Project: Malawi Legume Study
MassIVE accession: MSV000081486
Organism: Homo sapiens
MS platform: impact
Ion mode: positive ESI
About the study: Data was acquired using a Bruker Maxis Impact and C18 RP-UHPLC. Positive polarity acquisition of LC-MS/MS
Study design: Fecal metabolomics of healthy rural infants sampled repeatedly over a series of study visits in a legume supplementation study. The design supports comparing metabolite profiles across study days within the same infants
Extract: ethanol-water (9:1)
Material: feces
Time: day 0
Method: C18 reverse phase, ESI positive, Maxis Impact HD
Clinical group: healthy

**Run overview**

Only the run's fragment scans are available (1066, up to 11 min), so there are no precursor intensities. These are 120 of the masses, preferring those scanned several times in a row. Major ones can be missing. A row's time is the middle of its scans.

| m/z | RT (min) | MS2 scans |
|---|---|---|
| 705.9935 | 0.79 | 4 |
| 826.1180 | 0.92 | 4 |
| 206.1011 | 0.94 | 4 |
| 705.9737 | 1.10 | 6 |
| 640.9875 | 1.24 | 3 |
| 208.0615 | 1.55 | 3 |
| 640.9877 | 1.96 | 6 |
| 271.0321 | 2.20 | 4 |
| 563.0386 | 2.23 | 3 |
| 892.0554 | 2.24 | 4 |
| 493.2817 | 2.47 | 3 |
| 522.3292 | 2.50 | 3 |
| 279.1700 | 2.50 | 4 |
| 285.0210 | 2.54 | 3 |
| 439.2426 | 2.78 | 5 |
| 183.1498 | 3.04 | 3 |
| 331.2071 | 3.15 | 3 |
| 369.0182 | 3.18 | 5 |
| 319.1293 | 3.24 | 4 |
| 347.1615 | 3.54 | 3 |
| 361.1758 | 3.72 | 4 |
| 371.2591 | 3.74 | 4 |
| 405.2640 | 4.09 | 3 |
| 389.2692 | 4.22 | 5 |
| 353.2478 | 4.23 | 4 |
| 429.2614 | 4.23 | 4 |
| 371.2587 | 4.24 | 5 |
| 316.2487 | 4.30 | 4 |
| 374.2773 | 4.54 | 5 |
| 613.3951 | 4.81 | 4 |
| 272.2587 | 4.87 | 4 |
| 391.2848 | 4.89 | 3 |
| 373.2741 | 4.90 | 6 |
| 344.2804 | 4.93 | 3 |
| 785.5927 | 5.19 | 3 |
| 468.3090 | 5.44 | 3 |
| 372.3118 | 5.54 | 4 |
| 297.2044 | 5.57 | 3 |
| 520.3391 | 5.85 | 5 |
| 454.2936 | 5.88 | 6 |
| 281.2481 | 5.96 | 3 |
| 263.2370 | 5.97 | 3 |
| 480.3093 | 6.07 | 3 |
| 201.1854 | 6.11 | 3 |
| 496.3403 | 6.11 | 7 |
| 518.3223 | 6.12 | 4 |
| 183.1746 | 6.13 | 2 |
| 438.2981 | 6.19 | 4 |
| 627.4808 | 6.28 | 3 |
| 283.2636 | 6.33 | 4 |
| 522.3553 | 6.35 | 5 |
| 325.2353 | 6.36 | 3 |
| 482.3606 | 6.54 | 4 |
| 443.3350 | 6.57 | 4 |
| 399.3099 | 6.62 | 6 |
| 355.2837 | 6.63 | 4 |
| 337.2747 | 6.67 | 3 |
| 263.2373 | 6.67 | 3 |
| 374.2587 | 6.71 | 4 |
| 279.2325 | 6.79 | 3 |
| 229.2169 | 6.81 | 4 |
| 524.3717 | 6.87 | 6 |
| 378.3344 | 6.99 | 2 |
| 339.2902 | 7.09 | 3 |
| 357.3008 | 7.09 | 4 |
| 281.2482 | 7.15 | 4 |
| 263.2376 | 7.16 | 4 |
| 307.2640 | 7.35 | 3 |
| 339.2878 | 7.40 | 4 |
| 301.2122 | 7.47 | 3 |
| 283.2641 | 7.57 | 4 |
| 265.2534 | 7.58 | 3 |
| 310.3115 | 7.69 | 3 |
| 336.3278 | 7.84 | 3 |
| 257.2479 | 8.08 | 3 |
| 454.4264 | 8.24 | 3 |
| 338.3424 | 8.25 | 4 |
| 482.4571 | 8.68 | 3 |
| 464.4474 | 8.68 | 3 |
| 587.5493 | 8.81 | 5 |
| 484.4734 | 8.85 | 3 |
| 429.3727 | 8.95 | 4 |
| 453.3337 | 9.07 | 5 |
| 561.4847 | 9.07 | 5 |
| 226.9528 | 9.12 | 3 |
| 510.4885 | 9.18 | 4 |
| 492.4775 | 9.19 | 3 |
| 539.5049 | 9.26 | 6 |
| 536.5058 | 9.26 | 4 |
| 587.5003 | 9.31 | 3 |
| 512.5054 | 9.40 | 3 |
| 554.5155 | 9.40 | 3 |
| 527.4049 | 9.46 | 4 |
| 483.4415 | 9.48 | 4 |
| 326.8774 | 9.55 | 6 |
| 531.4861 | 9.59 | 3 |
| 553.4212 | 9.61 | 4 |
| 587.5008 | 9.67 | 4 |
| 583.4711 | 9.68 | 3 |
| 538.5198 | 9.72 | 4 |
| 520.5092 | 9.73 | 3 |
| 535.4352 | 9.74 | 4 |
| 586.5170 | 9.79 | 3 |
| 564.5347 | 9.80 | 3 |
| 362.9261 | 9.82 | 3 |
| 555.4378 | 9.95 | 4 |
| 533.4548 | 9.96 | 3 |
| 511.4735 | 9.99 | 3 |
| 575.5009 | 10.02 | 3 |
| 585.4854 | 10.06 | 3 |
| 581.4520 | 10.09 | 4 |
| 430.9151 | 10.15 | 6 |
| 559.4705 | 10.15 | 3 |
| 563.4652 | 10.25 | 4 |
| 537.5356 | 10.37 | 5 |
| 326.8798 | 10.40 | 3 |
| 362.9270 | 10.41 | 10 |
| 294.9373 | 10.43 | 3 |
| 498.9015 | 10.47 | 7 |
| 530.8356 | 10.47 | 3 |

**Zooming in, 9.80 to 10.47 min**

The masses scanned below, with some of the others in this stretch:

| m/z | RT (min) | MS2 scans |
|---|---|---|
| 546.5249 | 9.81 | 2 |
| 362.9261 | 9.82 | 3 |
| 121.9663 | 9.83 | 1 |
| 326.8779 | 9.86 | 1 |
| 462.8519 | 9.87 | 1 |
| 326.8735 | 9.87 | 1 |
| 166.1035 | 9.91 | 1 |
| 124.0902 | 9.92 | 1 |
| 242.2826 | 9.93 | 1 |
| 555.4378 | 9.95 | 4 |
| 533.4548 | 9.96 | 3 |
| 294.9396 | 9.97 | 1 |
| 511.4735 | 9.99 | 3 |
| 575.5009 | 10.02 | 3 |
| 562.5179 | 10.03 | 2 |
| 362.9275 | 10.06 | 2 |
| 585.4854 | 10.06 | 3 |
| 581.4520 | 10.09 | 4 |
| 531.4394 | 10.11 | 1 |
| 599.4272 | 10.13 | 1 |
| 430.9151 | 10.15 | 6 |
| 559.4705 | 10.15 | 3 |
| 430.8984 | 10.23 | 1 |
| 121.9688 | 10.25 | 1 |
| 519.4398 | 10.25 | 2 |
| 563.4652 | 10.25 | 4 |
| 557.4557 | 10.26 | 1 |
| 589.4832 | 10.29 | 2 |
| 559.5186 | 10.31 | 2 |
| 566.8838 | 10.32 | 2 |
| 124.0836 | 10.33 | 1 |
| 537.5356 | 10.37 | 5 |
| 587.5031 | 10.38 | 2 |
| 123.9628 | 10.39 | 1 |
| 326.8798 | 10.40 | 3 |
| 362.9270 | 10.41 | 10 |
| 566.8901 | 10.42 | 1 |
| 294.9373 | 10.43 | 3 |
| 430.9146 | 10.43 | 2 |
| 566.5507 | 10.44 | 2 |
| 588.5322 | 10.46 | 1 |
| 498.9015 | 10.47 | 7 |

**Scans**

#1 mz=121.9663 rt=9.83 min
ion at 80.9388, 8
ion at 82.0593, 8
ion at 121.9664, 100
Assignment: Likely inorganic or metal-containing ion. A better scan would help confirm this.

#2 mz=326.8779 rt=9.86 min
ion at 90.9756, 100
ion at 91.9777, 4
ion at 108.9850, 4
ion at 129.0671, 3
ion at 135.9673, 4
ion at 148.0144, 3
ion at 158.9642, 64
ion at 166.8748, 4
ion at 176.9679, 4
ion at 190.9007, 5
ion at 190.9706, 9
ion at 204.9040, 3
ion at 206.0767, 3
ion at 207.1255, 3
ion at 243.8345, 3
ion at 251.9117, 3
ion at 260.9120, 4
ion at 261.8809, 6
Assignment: Probably not a sample metabolite as such: salt cluster ion, C2H4O4Cl2F3Na3K+.

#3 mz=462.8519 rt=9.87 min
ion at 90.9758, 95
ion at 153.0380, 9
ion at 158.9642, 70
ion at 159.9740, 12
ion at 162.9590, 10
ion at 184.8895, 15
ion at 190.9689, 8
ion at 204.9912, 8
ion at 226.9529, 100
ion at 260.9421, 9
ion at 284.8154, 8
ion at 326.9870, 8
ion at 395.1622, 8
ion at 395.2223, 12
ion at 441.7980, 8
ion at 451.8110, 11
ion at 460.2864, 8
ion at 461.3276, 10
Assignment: Likely inorganic or metal-containing ion. A better scan would help confirm this.

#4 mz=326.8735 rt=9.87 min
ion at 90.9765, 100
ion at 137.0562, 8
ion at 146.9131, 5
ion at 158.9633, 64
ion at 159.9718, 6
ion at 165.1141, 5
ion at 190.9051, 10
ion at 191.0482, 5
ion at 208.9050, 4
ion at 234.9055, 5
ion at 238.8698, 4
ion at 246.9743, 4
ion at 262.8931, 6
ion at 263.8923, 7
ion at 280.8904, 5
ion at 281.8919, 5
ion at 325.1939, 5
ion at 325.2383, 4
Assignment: Likely inorganic or metal-containing ion.

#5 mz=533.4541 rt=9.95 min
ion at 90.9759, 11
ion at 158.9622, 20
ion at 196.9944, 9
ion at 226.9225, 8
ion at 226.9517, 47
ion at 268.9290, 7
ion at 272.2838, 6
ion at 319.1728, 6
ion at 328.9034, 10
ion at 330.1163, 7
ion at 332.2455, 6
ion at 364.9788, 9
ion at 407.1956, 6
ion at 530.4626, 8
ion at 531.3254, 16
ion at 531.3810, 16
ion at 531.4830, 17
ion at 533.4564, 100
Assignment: Ion formula probably C32H62NaO4+. This ion alone may not settle the call. Much of the strong signal is not assigned to this ion.

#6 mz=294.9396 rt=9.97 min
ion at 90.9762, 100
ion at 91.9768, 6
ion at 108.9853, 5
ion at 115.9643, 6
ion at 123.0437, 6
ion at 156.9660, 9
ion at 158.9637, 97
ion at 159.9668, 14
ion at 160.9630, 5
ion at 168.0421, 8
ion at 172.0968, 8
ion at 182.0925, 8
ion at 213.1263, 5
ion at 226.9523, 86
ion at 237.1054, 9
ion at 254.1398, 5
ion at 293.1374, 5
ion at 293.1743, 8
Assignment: Likely salt cluster ion.

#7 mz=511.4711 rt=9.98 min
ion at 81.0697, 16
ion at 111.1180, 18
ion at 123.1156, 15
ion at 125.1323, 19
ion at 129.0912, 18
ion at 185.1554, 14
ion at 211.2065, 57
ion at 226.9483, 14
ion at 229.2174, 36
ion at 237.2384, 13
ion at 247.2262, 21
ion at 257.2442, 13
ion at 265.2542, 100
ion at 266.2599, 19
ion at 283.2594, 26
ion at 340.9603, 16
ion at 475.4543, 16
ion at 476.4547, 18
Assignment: Ion formula probably C32H63O4+.

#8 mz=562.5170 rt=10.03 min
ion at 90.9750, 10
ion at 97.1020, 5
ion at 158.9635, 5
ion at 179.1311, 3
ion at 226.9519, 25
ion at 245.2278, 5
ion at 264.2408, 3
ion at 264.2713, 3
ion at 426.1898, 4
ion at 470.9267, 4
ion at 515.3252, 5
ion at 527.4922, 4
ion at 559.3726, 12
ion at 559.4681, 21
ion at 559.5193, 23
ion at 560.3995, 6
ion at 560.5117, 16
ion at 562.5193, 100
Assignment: Ion formula probably C36H68NO3+. A better scan would help confirm this.

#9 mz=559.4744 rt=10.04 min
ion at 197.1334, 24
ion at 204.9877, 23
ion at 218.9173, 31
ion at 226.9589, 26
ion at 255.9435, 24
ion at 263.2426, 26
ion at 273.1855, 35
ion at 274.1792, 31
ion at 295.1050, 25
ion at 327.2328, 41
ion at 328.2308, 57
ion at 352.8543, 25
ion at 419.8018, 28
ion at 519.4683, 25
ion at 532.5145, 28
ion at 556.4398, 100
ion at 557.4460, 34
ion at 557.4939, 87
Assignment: Ion formula probably C36H63O4+. A better scan would help confirm this. Much of the strong signal is not assigned to this ion.

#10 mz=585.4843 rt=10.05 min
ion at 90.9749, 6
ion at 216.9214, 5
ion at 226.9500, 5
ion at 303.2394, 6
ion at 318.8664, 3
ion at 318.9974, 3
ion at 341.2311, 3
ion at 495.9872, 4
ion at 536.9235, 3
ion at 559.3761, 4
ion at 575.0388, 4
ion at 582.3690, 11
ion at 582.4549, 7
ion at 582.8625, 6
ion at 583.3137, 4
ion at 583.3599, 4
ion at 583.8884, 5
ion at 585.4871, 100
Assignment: Ion formula probably C36H66NaO4+. A better scan would help confirm this.

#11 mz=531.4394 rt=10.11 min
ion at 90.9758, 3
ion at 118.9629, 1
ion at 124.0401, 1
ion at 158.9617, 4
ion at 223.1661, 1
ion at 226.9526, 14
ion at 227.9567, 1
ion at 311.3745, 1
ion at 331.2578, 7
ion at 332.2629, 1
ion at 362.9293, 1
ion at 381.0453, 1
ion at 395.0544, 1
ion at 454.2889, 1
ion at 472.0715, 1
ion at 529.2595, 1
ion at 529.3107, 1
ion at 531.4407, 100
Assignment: Ion formula probably C32H60NaO4+. This ion alone may not settle the call.

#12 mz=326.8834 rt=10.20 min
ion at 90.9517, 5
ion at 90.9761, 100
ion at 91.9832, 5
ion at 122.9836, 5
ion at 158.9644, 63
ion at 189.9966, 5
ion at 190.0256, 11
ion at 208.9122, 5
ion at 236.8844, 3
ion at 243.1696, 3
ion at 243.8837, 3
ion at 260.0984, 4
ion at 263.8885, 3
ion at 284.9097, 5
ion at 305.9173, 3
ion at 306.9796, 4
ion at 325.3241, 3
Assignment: Likely inorganic or metal-containing ion.

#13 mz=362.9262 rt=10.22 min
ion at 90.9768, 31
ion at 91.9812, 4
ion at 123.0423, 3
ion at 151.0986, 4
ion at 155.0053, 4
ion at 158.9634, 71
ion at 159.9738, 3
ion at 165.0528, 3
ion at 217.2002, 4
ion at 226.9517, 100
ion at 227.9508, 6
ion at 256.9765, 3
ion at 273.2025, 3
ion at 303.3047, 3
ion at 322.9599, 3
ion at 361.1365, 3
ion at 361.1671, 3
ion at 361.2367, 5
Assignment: Likely salt cluster ion.

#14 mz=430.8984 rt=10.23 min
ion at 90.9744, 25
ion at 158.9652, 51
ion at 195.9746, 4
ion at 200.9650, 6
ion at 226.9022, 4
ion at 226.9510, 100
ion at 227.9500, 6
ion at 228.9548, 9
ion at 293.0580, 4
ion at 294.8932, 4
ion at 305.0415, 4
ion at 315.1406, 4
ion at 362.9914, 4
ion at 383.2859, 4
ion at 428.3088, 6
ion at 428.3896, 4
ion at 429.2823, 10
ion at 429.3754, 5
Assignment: Likely inorganic or metal-containing ion.

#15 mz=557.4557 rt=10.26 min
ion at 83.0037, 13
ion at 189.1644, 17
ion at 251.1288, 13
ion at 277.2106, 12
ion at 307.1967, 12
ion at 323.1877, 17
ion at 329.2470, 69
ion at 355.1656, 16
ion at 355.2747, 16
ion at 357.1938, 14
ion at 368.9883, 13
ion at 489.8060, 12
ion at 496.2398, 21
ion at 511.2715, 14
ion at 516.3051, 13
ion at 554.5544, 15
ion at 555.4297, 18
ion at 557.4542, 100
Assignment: Ion formula probably C36H61O4+. Much of the strong signal is not assigned to this ion.

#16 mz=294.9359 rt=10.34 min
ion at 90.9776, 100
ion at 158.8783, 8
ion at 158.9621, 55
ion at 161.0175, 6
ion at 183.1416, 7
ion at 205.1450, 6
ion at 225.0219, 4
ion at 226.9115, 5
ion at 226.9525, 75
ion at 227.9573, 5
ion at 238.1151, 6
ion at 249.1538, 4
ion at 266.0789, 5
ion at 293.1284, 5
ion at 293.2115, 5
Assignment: Likely salt cluster ion.

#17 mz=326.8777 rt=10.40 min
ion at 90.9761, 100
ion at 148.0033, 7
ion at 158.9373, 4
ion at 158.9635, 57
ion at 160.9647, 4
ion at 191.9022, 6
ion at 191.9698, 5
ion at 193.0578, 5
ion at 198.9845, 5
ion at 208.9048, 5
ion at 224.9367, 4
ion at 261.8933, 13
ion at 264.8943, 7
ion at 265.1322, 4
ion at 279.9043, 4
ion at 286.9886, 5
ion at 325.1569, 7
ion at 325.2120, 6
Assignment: Likely inorganic or metal-containing ion.

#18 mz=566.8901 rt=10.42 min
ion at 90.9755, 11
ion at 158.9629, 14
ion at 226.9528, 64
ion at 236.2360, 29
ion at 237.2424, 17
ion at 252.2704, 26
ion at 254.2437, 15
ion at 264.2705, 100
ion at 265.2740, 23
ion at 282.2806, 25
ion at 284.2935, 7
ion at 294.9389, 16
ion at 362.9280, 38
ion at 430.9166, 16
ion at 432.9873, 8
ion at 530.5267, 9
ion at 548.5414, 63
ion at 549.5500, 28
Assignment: Likely salt cluster ion. A better scan would help confirm this.

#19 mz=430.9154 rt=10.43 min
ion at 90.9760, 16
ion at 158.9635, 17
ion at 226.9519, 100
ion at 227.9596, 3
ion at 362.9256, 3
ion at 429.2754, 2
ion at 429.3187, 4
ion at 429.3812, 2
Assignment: Likely salt cluster ion.

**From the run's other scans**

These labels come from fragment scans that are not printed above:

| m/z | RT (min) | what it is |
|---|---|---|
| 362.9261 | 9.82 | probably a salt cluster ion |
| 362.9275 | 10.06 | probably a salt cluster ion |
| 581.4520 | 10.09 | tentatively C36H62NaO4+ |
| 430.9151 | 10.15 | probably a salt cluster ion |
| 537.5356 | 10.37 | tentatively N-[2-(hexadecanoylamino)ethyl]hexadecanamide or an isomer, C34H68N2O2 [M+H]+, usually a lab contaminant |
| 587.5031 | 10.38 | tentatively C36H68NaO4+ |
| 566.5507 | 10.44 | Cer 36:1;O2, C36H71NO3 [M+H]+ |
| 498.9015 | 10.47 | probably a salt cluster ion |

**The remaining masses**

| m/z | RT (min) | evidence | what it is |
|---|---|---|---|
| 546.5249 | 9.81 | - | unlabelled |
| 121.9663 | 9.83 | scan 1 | probably an inorganic or metal-containing ion |
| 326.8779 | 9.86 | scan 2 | probably a salt cluster ion |
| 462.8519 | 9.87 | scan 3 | probably an inorganic or metal-containing ion |
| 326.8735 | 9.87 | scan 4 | probably an inorganic or metal-containing ion |
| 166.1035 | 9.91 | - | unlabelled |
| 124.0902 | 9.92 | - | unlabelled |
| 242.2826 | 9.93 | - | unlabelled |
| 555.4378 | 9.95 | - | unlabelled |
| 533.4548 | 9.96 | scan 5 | tentatively C32H62NaO4+ (the spectrum may be mixed) |
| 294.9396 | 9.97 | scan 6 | probably a salt cluster ion |
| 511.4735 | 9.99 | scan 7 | tentatively C32H63O4+ |
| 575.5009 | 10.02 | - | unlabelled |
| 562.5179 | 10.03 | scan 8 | tentatively C36H68NO3+ |
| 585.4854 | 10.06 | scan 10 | tentatively C36H66NaO4+ |
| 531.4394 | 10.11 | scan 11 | tentatively C32H60NaO4+ |
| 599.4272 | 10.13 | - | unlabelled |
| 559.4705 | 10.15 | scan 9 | tentatively C36H63O4+ (the spectrum may be mixed) |
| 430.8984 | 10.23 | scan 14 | probably an inorganic or metal-containing ion |
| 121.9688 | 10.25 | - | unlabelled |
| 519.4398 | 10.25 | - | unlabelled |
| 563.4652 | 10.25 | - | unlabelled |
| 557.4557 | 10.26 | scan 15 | tentatively C36H61O4+ (the spectrum may be mixed) |
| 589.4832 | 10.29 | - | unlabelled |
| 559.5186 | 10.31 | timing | probably [M+Na]+ of the molecule that gives 537.5356 (tentatively N-[2-(hexadecanoylamino)ethyl]hexadecanamide or an isomer), usually a lab contaminant |
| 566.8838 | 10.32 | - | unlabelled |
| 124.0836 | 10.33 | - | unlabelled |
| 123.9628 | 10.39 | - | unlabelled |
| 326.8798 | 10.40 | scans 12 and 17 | probably an inorganic or metal-containing ion |
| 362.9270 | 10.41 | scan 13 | probably a salt cluster ion |
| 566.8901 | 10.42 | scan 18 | probably a salt cluster ion |
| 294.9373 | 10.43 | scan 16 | probably a salt cluster ion |
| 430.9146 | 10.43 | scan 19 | probably a salt cluster ion |
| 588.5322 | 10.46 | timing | probably [M+Na]+ of the molecule that gives 566.5507 (Cer 36:1;O2) |

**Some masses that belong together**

- At 10.37 min, 2 masses probably come from one molecule, tentatively N-[2-(hexadecanoylamino)ethyl]hexadecanamide or an isomer (C34H68N2O2), usually a lab contaminant: 537.5356 [M+H]+ and 559.5186 [M+Na]+.
- At 10.44 min, 2 masses probably come from one molecule, Cer 36:1;O2 (C36H71NO3): 566.5507 [M+H]+ and 588.5322 [M+Na]+.